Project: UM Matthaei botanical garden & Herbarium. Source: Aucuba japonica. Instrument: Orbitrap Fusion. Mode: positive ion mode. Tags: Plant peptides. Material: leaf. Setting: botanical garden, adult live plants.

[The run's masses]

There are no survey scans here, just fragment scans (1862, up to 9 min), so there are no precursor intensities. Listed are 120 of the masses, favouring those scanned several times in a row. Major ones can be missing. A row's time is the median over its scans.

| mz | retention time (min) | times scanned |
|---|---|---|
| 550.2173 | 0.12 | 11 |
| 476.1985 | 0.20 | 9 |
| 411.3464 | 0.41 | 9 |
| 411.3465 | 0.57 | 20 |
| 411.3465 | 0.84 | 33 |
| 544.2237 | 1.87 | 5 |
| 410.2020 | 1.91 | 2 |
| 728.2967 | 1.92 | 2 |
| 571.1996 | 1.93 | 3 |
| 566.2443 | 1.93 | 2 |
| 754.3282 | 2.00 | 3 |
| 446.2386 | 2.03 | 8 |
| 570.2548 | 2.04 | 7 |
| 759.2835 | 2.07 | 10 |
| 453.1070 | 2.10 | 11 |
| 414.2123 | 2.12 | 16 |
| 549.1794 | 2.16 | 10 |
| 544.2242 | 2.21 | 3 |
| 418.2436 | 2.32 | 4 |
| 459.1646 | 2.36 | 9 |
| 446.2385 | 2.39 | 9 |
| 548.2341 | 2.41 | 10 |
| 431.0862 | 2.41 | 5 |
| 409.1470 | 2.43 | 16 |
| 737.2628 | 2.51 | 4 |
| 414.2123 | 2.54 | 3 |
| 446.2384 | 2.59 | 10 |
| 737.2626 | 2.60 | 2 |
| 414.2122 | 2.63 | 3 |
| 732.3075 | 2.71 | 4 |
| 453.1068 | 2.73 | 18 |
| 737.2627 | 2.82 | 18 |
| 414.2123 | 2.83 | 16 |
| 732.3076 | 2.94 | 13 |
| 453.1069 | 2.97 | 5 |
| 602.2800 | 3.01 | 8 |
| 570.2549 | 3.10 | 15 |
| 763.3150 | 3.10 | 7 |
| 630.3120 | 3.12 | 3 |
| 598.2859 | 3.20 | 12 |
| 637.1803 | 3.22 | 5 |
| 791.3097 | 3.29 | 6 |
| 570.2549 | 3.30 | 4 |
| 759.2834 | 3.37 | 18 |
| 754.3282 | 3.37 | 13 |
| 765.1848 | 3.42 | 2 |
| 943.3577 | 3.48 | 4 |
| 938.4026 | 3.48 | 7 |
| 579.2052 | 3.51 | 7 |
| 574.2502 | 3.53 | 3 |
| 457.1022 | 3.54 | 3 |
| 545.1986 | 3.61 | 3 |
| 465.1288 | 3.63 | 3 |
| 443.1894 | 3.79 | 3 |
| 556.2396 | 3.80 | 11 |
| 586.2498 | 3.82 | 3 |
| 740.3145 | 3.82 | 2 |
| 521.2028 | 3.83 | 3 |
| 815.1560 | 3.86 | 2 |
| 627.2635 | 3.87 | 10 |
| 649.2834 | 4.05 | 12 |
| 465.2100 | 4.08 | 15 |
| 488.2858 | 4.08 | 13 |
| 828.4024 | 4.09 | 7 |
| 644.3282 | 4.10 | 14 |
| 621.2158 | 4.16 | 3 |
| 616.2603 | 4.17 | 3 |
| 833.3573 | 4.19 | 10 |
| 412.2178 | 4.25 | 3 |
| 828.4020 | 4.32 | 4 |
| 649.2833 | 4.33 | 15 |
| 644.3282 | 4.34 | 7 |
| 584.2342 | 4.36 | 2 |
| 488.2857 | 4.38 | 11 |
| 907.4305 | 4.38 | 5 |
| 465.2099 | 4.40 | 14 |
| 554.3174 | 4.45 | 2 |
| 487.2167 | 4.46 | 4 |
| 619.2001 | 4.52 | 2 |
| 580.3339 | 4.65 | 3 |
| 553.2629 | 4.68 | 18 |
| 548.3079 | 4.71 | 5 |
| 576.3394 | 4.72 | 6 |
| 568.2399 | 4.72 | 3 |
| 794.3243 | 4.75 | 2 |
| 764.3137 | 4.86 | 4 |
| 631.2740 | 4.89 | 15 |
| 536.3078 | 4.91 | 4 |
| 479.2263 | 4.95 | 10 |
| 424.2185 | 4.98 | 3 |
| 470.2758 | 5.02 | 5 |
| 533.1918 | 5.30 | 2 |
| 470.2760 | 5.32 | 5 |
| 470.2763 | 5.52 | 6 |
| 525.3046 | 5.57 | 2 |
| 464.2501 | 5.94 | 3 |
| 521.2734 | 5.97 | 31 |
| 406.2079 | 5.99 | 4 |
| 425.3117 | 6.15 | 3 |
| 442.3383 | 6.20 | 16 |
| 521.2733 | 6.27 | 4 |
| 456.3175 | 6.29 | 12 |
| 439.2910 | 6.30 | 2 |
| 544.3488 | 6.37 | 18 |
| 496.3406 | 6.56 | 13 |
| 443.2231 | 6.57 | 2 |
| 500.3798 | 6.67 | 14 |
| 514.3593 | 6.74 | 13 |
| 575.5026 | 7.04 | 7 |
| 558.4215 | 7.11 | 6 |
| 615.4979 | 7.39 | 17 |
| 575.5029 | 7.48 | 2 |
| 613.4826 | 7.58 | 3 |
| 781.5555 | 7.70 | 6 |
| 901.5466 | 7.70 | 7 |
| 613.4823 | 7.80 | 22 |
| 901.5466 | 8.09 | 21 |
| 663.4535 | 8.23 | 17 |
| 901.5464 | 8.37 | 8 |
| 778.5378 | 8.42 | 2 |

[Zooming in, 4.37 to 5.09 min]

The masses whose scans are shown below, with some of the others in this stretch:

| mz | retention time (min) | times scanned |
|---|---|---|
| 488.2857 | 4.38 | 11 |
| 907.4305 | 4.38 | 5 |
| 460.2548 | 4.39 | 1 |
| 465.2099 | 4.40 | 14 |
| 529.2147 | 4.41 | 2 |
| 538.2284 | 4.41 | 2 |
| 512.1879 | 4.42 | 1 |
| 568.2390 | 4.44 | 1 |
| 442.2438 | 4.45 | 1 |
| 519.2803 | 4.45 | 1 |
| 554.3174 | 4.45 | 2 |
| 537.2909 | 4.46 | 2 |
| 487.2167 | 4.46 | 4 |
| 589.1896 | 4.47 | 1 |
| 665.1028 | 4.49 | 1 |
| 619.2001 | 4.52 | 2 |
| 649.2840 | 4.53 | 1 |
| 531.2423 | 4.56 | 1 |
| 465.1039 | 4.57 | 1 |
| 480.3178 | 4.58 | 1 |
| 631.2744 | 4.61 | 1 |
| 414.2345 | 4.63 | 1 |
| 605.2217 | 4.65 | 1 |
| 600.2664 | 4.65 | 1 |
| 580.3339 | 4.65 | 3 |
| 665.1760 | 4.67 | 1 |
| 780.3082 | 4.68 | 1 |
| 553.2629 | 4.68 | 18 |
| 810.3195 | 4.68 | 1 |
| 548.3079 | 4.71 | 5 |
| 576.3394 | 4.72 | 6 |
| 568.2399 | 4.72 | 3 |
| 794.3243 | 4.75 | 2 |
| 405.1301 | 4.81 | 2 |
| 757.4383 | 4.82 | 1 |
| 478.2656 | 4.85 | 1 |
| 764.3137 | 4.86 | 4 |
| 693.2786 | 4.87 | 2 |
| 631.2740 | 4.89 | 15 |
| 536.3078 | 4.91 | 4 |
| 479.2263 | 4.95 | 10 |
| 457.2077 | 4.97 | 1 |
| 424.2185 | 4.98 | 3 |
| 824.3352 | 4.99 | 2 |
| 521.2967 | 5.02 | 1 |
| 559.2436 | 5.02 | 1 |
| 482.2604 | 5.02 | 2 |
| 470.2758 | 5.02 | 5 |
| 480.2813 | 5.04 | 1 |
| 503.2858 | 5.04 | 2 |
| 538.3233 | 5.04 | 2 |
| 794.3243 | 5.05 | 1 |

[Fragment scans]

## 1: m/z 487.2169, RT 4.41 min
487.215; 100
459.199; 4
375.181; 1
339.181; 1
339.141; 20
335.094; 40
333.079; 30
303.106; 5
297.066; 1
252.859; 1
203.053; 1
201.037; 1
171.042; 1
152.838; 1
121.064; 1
Ion C21H36NaO11+, likely [M+Na]+ of C21H36O11; structure open. Estimated probability 0.96.
Peak formulas, by exact mass: m/z 303.106 C11H20NaO8+; m/z 333.079 C11H18NaO10+; m/z 335.094 C11H20NaO10+; m/z 339.141 C15H24NaO7+; m/z 487.215 C21H36NaO11+ (precursor)

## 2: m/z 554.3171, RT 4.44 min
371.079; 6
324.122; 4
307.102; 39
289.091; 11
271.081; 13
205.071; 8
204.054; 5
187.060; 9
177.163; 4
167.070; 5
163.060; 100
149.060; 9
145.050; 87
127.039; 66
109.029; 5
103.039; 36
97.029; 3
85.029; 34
Ion C25H48NO12+, likely [M+NH4]+ of C25H44O12; structure open. Estimated probability 0.98.
Peak formulas, by exact mass: m/z 85.029 C4H5O2+; m/z 103.039 C4H7O3+; m/z 109.029 C6H5O2+; m/z 127.039 C6H7O3+; m/z 145.050 C6H9O4+; m/z 149.060 C9H9O2+; m/z 163.060 C6H11O5+; m/z 167.070 C9H11O3+; m/z 177.163 C13H21+; m/z 187.060 C8H11O5+; m/z 205.071 C8H13O6+; m/z 271.081 C12H15O7+; m/z 289.091 C12H17O8+; m/z 307.102 C12H19O9+

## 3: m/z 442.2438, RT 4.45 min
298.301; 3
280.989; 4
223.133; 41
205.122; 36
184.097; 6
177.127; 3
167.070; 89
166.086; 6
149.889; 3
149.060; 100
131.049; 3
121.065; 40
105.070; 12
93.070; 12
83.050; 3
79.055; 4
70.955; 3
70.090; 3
Tentative composition C22H36NO8+. Estimated probability 0.76.
Peak formulas, by exact mass: m/z 93.070 C7H9+; m/z 105.070 C8H9+; m/z 121.065 C8H9O+; m/z 149.060 C9H9O2+; m/z 166.086 C9H12NO2+; m/z 167.070 C9H11O3+; m/z 184.097 C9H14NO3+; m/z 205.122 C13H17O2+; m/z 223.133 C13H19O3+

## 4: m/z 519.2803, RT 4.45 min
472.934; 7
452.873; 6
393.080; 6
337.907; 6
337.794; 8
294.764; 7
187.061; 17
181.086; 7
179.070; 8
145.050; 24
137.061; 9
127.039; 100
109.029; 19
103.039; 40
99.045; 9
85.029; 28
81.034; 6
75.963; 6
Comes out with scan 2, and together they fit one molecule, C25H44O12, as [M+NH4]+ there and [M+H-H2O]+ here. That would make the ion C25H43O11+.
Peak formulas, by exact mass: m/z 81.034 C5H5O+; m/z 85.029 C4H5O2+; m/z 99.045 C5H7O2+; m/z 103.039 C4H7O3+; m/z 109.029 C6H5O2+; m/z 127.039 C6H7O3+; m/z 137.061 C8H9O2+; m/z 145.050 C6H9O4+; m/z 179.070 C10H11O3+; m/z 181.086 C10H13O3+; m/z 187.061 C8H11O5+

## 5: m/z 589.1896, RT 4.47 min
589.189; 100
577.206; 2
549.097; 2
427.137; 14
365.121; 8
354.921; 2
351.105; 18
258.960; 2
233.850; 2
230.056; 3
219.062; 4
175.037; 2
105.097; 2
Ion C27H34NaO13+, likely [M+Na]+ of C27H34O13; structure open. Estimated probability 0.98.
Peak formulas, by exact mass: m/z 175.037 C8H8NaO3+; m/z 219.062 C10H12NaO4+; m/z 230.056 C11H11NaO4+•; m/z 351.105 C15H20NaO8+; m/z 365.121 C16H22NaO8+; m/z 427.137 C21H24NaO8+; m/z 589.189 C27H34NaO13+ (precursor)

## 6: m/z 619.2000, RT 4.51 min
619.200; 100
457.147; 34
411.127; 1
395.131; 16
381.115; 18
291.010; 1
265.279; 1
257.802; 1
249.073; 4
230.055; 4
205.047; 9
Ion C28H36NaO14+, likely [M+Na]+ of C28H36O14; structure open. Estimated probability 1.00. Likely class: Lignan glycosides.
Candidates for C28H36O14 [M+Na]+, with the chance of each: COc1cc(C=CC=O)cc(OC)c1OC(CO)C(O)c1cc(OC)c(OC2OC(CO)C(O)C(O)C2O)c(OC)c1 (in silico) 11%; none of these 89%
Peak formulas, by exact mass: m/z 205.047 C9H10NaO4+; m/z 230.055 C11H11NaO4+•; m/z 249.073 C11H14NaO5+; m/z 381.115 C16H22NaO9+; m/z 395.131 C17H24NaO9+; m/z 457.147 C22H26NaO9+; m/z 619.200 C28H36NaO14+ (precursor)

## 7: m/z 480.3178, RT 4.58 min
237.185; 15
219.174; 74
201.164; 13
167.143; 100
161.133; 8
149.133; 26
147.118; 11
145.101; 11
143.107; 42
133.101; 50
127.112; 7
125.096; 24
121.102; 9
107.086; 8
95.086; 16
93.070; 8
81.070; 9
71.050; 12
Ion C23H46NO9+, likely [M+NH4]+ of C23H42O9; structure open. Estimated probability 0.93.
Peak formulas, by exact mass: m/z 71.050 C4H7O+; m/z 81.070 C6H9+; m/z 93.070 C7H9+; m/z 95.086 C7H11+; m/z 107.086 C8H11+; m/z 121.102 C9H13+; m/z 125.096 C8H13O+; m/z 127.112 C8H15O+; m/z 133.101 C10H13+; m/z 143.107 C8H15O2+; m/z 145.101 C11H13+; m/z 147.118 C11H15+; m/z 149.133 C11H17+; m/z 161.133 C12H17+; m/z 167.143 C11H19O+; m/z 201.164 C15H21+; m/z 219.174 C15H23O+; m/z 237.185 C15H25O2+

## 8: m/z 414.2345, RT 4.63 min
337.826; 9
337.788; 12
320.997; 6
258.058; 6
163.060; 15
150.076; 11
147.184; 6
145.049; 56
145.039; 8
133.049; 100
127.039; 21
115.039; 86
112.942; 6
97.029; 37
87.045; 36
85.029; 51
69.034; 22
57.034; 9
Tentatively hexyl 6-O-pentopyranosylhexopyranoside, CCCCCCOC1OC(COC2OCC(O)C(O)C2O)C(O)C(O)C1O or a related isomer (C17H32O10, [M+NH4]+). Estimated probability 0.58. Likely class: Fatty Acyls.
Peak formulas, by exact mass: m/z 57.034 C3H5O+; m/z 69.034 C4H5O+; m/z 85.029 C4H5O2+; m/z 87.045 C4H7O2+; m/z 97.029 C5H5O2+; m/z 115.039 C5H7O3+; m/z 127.039 C6H7O3+; m/z 133.049 C5H9O4+; m/z 145.049 C6H9O4+; m/z 150.076 C5H12NO4+; m/z 163.060 C6H11O5+

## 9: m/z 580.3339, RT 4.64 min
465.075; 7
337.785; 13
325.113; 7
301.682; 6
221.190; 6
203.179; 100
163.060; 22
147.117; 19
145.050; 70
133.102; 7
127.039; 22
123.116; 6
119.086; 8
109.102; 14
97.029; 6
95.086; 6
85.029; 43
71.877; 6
Ion C27H50NO12+, likely [M+NH4]+ of C27H46O12; structure open. Estimated probability 0.96.
Peak formulas, by exact mass: m/z 85.029 C4H5O2+; m/z 95.086 C7H11+; m/z 97.029 C5H5O2+; m/z 109.102 C8H13+; m/z 119.086 C9H11+; m/z 123.116 C9H15+; m/z 127.039 C6H7O3+; m/z 133.102 C10H13+; m/z 145.050 C6H9O4+; m/z 147.117 C11H15+; m/z 163.060 C6H11O5+; m/z 203.179 C15H23+; m/z 221.190 C15H25O+; m/z 325.113 C12H21O10+

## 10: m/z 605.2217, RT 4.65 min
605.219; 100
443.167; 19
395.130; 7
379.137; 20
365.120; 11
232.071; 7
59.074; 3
Ion C28H38NaO13+, likely [M+Na]+ of C28H38O13; structure open. Estimated probability 0.98.
Candidates for C28H38O13 [M+Na]+, with the chance of each: COc1cc(C=CCO)cc(OC)c1OC(CO)Cc1cc(OC)c(OC2OC(CO)C(O)C(O)C2O)c(OC)c1 (in silico) 16%; COc1cc(C=CCO)cc(OC)c1OC(C)C(O)c1cc(OC)c(OC2OC(CO)C(O)C(O)C2O)c(OC)c1 7%; none of these 77%
Peak formulas, by exact mass: m/z 232.071 C11H13NaO4+•; m/z 365.120 C16H22NaO8+; m/z 379.137 C17H24NaO8+; m/z 395.130 C17H24NaO9+; m/z 443.167 C22H28NaO8+; m/z 605.219 C28H38NaO13+ (precursor)

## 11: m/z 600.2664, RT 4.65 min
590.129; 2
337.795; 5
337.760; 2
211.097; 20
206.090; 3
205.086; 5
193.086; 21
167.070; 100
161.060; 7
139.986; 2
Elutes with scan 10, and together they fit one molecule, C28H38O13, as [M+Na]+ there and [M+NH4]+ here. So this ion is probably C28H42NO13+.
Candidates for C28H38O13 [M+NH4]+, with the chance of each: COc1cc(C=CCO)cc(OC)c1OC(CO)Cc1cc(OC)c(OC2OC(CO)C(O)C(O)C2O)c(OC)c1 (in silico) 7%; COc1cc(CC(COC2OC(CO)C(O)C(O)C2O)Oc2c(OC)cc(C=CCO)cc2OC)cc(OC)c1O (in silico) 4%; none of these 89%
Peak formulas, by exact mass: m/z 161.060 C10H9O2+; m/z 167.070 C9H11O3+; m/z 193.086 C11H13O3+; m/z 205.086 C12H13O3+; m/z 211.097 C11H15O4+

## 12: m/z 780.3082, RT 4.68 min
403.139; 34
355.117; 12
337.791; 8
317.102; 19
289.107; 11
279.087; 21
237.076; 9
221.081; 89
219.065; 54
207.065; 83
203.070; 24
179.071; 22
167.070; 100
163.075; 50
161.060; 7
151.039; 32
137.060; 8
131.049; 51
Ion C37H50NO17+, likely [M+NH4]+ of C37H46O17; structure open. Estimated probability 0.99. Likely class: Lignan glycosides.
Peak formulas, by exact mass: m/z 131.049 C9H7O+; m/z 137.060 C8H9O2+; m/z 151.039 C8H7O3+; m/z 161.060 C10H9O2+; m/z 163.075 C10H11O2+; m/z 167.070 C9H11O3+; m/z 179.071 C10H11O3+; m/z 203.070 C12H11O3+; m/z 207.065 C11H11O4+; m/z 219.065 C12H11O4+; m/z 221.081 C12H13O4+; m/z 237.076 C12H13O5+; m/z 279.087 C14H15O6+; m/z 289.107 C16H17O5+; m/z 317.102 C17H17O6+; m/z 355.117 C20H19O6+; m/z 403.139 C21H23O8+

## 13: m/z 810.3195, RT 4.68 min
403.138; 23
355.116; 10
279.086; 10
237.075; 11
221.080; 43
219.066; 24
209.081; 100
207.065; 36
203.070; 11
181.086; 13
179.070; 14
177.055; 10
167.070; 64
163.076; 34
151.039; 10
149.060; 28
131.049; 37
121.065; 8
Ion C38H52NO18+, likely [M+NH4]+ of C38H48O18; structure open. Estimated probability 0.98. Likely class: Lignan glycosides.
Peak formulas, by exact mass: m/z 121.065 C8H9O+; m/z 131.049 C9H7O+; m/z 149.060 C9H9O2+; m/z 151.039 C8H7O3+; m/z 163.076 C10H11O2+; m/z 167.070 C9H11O3+; m/z 177.055 C10H9O3+; m/z 179.070 C10H11O3+; m/z 181.086 C10H13O3+; m/z 203.070 C12H11O3+; m/z 207.065 C11H11O4+; m/z 209.081 C11H13O4+; m/z 219.066 C12H11O4+; m/z 221.080 C12H13O4+; m/z 279.086 C14H15O6+; m/z 403.138 C21H23O8+

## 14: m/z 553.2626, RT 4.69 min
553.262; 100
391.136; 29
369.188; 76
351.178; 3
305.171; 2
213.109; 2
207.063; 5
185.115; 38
Ion C26H42NaO11+, likely [M+Na]+ of C26H42O11; structure open. Estimated probability 0.97.
Peak formulas, by exact mass: m/z 185.115 C8H18NaO3+; m/z 207.063 C9H12NaO4+; m/z 369.188 C17H30NaO7+; m/z 391.136 C18H24NaO8+; m/z 553.262 C26H42NaO11+ (precursor)

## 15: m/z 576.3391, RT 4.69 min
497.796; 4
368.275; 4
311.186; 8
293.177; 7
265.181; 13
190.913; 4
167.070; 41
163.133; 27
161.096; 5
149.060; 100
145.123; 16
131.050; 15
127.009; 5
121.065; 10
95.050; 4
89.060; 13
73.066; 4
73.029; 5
Fragments with one fitting formula: 163.133 C8H19O3+, 145.123 C8H17O2+, 121.065 C8H9O+, 89.060 C4H9O2+, 73.029 C3H5O2+.

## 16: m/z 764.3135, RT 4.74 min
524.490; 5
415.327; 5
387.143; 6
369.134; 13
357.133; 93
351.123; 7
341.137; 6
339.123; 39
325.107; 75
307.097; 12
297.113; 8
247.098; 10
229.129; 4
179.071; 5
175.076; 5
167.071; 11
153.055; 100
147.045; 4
Ion C37H50NO16+, likely [M+NH4]+ of C37H46O16; structure open. Estimated probability 0.97. Likely class: 2-arylbenzofuran flavonoids.
Candidates for C37H46O16 [M+NH4]+, with the chance of each: COc1cc(C(O)C(CO)Oc2c(OC)cc(C3Oc4c(OC)cc(C=CCO)cc4C3COC3OC(CO)C(O)C(O)C3O)cc2OC)ccc1O 12%; COc1cc(C(O)C(CO)Oc2c(OC)cc(C3Oc4c(OC)cc(C=CCO)cc4C3CO)cc2OC)ccc1OC1OC(CO)C(O)C(O)C1O (in silico) 3%; none of these 85%
Peak formulas, by exact mass: m/z 147.045 C9H7O2+; m/z 153.055 C8H9O3+; m/z 167.071 C9H11O3+; m/z 175.076 C11H11O2+; m/z 179.071 C10H11O3+; m/z 247.098 C14H15O4+; m/z 297.113 C18H17O4+; m/z 307.097 C19H15O4+; m/z 325.107 C19H17O5+; m/z 339.123 C20H19O5+; m/z 351.123 C21H19O5+; m/z 357.133 C20H21O6+; m/z 369.134 C21H21O6+; m/z 387.143 C21H23O7+

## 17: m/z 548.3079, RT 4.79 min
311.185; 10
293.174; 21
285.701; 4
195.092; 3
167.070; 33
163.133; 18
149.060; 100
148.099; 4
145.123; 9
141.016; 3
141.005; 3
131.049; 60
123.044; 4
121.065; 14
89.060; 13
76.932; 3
Comes out with scan 14, and together they fit one molecule, C26H42O11, as [M+Na]+ there and [M+NH4]+ here. That would make the ion C26H46NO11+.
Peak formulas, by exact mass: m/z 89.060 C4H9O2+; m/z 121.065 C8H9O+; m/z 131.049 C9H7O+; m/z 145.123 C8H17O2+; m/z 149.060 C9H9O2+; m/z 163.133 C8H19O3+; m/z 167.070 C9H11O3+; m/z 293.174 C17H25O4+; m/z 311.185 C17H27O5+

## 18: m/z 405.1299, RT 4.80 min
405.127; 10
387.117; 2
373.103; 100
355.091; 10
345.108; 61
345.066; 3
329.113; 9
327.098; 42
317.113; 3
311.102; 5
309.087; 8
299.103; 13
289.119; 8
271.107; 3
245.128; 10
Ion C19H21N2O8+, likely [M+H]+ of C19H20N2O8; structure open. Estimated probability 0.86.
Peak formulas, by exact mass: m/z 245.128 C14H17N2O2+; m/z 289.119 C15H17N2O4+; m/z 299.103 C16H15N2O4+; m/z 309.087 C17H13N2O4+; m/z 311.102 C17H15N2O4+ loss of C2H6O4; m/z 327.098 C17H15N2O5+ loss of C2H6O3; m/z 329.113 C17H17N2O5+ loss of C2H4O3; m/z 345.108 C17H17N2O6+ loss of C2H4O2; m/z 373.103 C18H17N2O7+ loss of CH4O; m/z 405.127 C19H21N2O8+ (precursor)

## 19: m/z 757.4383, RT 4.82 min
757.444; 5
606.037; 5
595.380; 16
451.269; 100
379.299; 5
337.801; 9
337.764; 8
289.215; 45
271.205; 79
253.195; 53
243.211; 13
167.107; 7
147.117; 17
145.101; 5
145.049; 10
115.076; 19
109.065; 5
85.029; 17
Ion C39H65O14+, likely [M+H]+ of C39H64O14; structure open. Estimated probability 0.93. Likely class: Steroids and steroid derivatives.
Peak formulas, by exact mass: m/z 85.029 C4H5O2+; m/z 109.065 C7H9O+; m/z 115.076 C6H11O2+; m/z 145.049 C6H9O4+; m/z 145.101 C11H13+; m/z 147.117 C11H15+; m/z 167.107 C10H15O2+; m/z 243.211 C18H27+; m/z 253.195 C19H25+; m/z 271.205 C19H27O+; m/z 289.215 C19H29O2+; m/z 379.299 C27H39O+; m/z 451.269 C25H39O7+; m/z 757.444 C39H65O14+ (precursor)

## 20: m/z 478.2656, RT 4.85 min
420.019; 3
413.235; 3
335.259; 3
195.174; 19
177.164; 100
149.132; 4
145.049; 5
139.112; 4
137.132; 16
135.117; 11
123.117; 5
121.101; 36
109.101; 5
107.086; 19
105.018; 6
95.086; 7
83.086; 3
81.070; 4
Ion C22H40NO10+, likely [M+NH4]+ of C22H36O10; structure open. Estimated probability 0.95.
Peak formulas, by exact mass: m/z 81.070 C6H9+; m/z 95.086 C7H11+; m/z 105.018 C3H5O4+; m/z 107.086 C8H11+; m/z 109.101 C8H13+; m/z 121.101 C9H13+; m/z 123.117 C9H15+; m/z 135.117 C10H15+; m/z 137.132 C10H17+; m/z 145.049 C6H9O4+; m/z 149.132 C11H17+; m/z 177.164 C13H21+; m/z 195.174 C13H23O+

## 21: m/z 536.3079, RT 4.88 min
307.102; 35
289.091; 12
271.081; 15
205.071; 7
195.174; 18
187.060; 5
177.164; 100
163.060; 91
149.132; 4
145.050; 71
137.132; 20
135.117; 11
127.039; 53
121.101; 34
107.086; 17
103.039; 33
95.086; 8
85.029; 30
Ion C25H46NO11+, likely [M+NH4]+ of C25H42O11; structure open. Estimated probability 0.99.
Peak formulas, by exact mass: m/z 85.029 C4H5O2+; m/z 95.086 C7H11+; m/z 103.039 C4H7O3+; m/z 107.086 C8H11+; m/z 121.101 C9H13+; m/z 127.039 C6H7O3+; m/z 135.117 C10H15+; m/z 137.132 C10H17+; m/z 145.050 C6H9O4+; m/z 163.060 C6H11O5+; m/z 177.164 C13H21+; m/z 187.060 C8H11O5+; m/z 195.174 C13H23O+; m/z 205.071 C8H13O6+; m/z 271.081 C12H15O7+; m/z 307.102 C12H19O9+

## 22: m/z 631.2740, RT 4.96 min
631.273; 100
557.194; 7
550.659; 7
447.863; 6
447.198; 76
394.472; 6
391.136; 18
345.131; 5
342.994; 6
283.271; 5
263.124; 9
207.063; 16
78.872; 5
Tentative composition C31H44NaO12+. Estimated probability 0.57.
Peak formulas, by exact mass: m/z 207.063 C9H12NaO4+; m/z 263.124 C13H20NaO4+; m/z 342.994 C12H7O12+; m/z 345.131 C17H22NaO6+; m/z 391.136 C18H24NaO8+; m/z 447.198 C22H32NaO8+; m/z 631.273 C31H44NaO12+ (precursor)

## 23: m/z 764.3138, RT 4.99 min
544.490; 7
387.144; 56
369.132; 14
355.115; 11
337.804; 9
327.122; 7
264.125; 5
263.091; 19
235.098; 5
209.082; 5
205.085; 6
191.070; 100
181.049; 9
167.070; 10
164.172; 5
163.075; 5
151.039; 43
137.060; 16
Tentatively COc1cc(C2OC(c3cc(OC)c(OC(CO)C(O)c4ccc(OC5OC(CO)C(O)C(O)C5O)c(OC)c4)c(OC)c3)C3COCC23)ccc1O or a related isomer (C37H46O16, [M+NH4]+). Estimated probability 0.52. Likely class: Lignan glycosides.
Peak formulas, by exact mass: m/z 137.060 C8H9O2+; m/z 151.039 C8H7O3+; m/z 163.075 C10H11O2+; m/z 167.070 C9H11O3+; m/z 181.049 C9H9O4+; m/z 191.070 C11H11O3+; m/z 205.085 C12H13O3+; m/z 209.082 C11H13O4+; m/z 263.091 C14H15O5+; m/z 327.122 C19H19O5+; m/z 369.132 C21H21O6+; m/z 387.144 C21H23O7+

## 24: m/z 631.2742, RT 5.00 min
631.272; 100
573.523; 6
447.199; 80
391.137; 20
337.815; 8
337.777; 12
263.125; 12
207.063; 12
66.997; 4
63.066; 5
Tentative composition C31H44NaO12+. Estimated probability 0.57.
Peak formulas, by exact mass: m/z 207.063 C9H12NaO4+; m/z 263.125 C13H20NaO4+; m/z 391.137 C18H24NaO8+; m/z 447.199 C22H32NaO8+; m/z 631.272 C31H44NaO12+ (precursor)

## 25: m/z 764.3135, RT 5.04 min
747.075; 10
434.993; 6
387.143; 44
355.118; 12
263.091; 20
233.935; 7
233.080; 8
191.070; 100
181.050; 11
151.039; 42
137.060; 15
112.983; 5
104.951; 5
Tentatively COc1cc(C2OC(c3cc(OC)c(OC(CO)C(O)c4ccc(OC5OC(CO)C(O)C(O)C5O)c(OC)c4)c(OC)c3)C3COCC23)ccc1O or a related isomer (C37H46O16, [M+NH4]+). Estimated probability 0.52. Likely class: Lignan glycosides.
Peak formulas, by exact mass: m/z 137.060 C8H9O2+; m/z 151.039 C8H7O3+; m/z 181.050 C9H9O4+; m/z 191.070 C11H11O3+; m/z 263.091 C14H15O5+; m/z 355.118 C20H19O6+; m/z 387.143 C21H23O7+

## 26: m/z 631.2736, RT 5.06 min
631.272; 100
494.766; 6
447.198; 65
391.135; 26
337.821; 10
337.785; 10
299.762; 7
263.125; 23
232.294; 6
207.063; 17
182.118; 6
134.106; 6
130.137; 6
Tentative composition C31H44NaO12+. Estimated probability 0.57.
Peak formulas, by exact mass: m/z 207.063 C9H12NaO4+; m/z 263.125 C13H20NaO4+; m/z 391.135 C18H24NaO8+; m/z 447.198 C22H32NaO8+; m/z 631.272 C31H44NaO12+ (precursor)

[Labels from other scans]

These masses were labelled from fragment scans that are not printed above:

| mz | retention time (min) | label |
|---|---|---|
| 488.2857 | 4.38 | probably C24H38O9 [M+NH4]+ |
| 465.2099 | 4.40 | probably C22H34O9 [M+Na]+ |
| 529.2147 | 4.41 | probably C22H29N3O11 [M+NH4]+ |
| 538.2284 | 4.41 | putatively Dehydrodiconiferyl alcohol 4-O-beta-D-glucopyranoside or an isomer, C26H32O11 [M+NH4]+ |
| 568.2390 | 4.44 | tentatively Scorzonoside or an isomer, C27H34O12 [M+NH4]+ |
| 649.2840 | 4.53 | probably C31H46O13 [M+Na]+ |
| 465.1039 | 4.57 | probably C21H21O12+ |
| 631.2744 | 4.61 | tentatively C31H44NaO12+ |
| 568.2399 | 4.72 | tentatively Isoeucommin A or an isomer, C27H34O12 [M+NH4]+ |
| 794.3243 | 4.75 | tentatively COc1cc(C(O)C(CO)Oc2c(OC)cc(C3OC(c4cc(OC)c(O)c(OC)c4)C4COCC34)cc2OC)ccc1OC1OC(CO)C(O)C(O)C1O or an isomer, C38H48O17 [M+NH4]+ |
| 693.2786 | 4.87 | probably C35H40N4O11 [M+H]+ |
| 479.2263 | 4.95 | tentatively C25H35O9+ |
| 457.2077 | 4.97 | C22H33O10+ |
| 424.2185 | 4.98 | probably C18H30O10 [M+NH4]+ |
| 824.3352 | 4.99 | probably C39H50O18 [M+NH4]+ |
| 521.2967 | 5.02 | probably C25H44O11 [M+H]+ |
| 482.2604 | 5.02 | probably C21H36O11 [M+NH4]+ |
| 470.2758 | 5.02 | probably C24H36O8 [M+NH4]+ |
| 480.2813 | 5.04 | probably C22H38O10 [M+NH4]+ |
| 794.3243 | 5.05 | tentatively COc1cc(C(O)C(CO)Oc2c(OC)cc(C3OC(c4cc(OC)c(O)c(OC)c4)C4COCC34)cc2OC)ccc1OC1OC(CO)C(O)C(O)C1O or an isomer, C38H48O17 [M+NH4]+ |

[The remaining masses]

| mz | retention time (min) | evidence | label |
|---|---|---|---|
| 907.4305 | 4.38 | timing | probably [2M+Na]+ of the molecule that gives 465.2099 (C22H34O9) |
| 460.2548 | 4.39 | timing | probably [M+NH4]+ of the molecule that gives 465.2099 (C22H34O9) |
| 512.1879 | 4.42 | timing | probably [M+H]+ of the molecule that gives 529.2147 (C22H29N3O11) |
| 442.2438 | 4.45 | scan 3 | tentatively C22H36NO8+ |
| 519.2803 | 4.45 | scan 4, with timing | probably [M+H-H2O]+ of the molecule that gives 554.3174 (C25H44O12) |
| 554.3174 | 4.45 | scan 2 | probably C25H44O12 [M+NH4]+ |
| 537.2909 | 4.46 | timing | probably [M+H]+ of the molecule that gives 554.3174 (C25H44O12) |
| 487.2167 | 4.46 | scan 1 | probably C21H36O11 [M+Na]+ |
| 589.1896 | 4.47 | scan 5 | probably C27H34O13 [M+Na]+ |
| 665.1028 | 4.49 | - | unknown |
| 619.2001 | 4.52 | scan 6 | probably C28H36O14 [M+Na]+ |
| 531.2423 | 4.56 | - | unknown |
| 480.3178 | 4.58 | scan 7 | probably C23H42O9 [M+NH4]+ |
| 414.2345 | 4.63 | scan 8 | tentatively hexyl 6-O-pentopyranosylhexopyranoside or an isomer, C17H32O10 [M+NH4]+ |
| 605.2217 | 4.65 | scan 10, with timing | probably [M+Na]+ of the molecule that gives 600.2664 (C28H38O13) |
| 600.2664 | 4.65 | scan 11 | probably C28H38O13 [M+NH4]+ |
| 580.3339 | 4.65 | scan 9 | probably C27H46O12 [M+NH4]+ |
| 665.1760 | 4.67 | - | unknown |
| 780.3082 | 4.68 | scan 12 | probably C37H46O17 [M+NH4]+ |
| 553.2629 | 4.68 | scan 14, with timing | probably [M+Na]+ of the molecule that gives 548.3079 (C26H42O11) |
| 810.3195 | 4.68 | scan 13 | probably C38H48O18 [M+NH4]+ |
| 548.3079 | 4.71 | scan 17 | probably C26H42O11 [M+NH4]+ |
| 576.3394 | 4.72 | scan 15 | unknown |
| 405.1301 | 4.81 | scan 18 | probably C19H20N2O8 [M+H]+ |
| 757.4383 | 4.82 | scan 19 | probably C39H64O14 [M+H]+ |
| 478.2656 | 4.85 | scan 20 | probably C22H36O10 [M+NH4]+ |
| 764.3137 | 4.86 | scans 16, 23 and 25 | tentatively COc1cc(C2OC(c3cc(OC)c(OC(CO)C(O)c4ccc(OC5OC(CO)C(O)C(O)C5O)c(OC)c4)c(OC)c3)C3COCC23)ccc1O or an isomer, C37H46O16 [M+NH4]+ |
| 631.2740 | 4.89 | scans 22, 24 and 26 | tentatively C31H44NaO12+ |
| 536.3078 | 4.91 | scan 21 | probably C25H42O11 [M+NH4]+ |
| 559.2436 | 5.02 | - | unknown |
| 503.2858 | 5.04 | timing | probably [M+H-H2O]+ of the molecule that gives 521.2967 (C25H44O11) |
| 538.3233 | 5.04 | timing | probably [M+NH4]+ of the molecule that gives 521.2967 (C25H44O11) |

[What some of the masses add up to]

- At 4.40 min, 3 masses probably come from one molecule, C22H34O9: 465.2099 [M+Na]+, 460.2548 [M+NH4]+ and 907.4305 [2M+Na]+.
- At 4.41 min, 2 masses probably come from one molecule, C22H29N3O11: 529.2147 [M+NH4]+ and 512.1879 [M+H]+.
- At 4.45 min, 3 masses probably come from one molecule, C25H44O12: 554.3174 [M+NH4]+, 537.2909 [M+H]+ and 519.2803 [M+H-H2O]+.
- At 4.65 min, 2 masses probably come from one molecule, C28H38O13: 600.2664 [M+NH4]+ and 605.2217 [M+Na]+.
- At 4.71 min, 2 masses probably come from one molecule, C26H42O11: 548.3079 [M+NH4]+ and 553.2629 [M+Na]+.
- At 5.02 min, 3 masses probably come from one molecule, C25H44O11: 521.2967 [M+H]+, 538.3233 [M+NH4]+ and 503.2858 [M+H-H2O]+.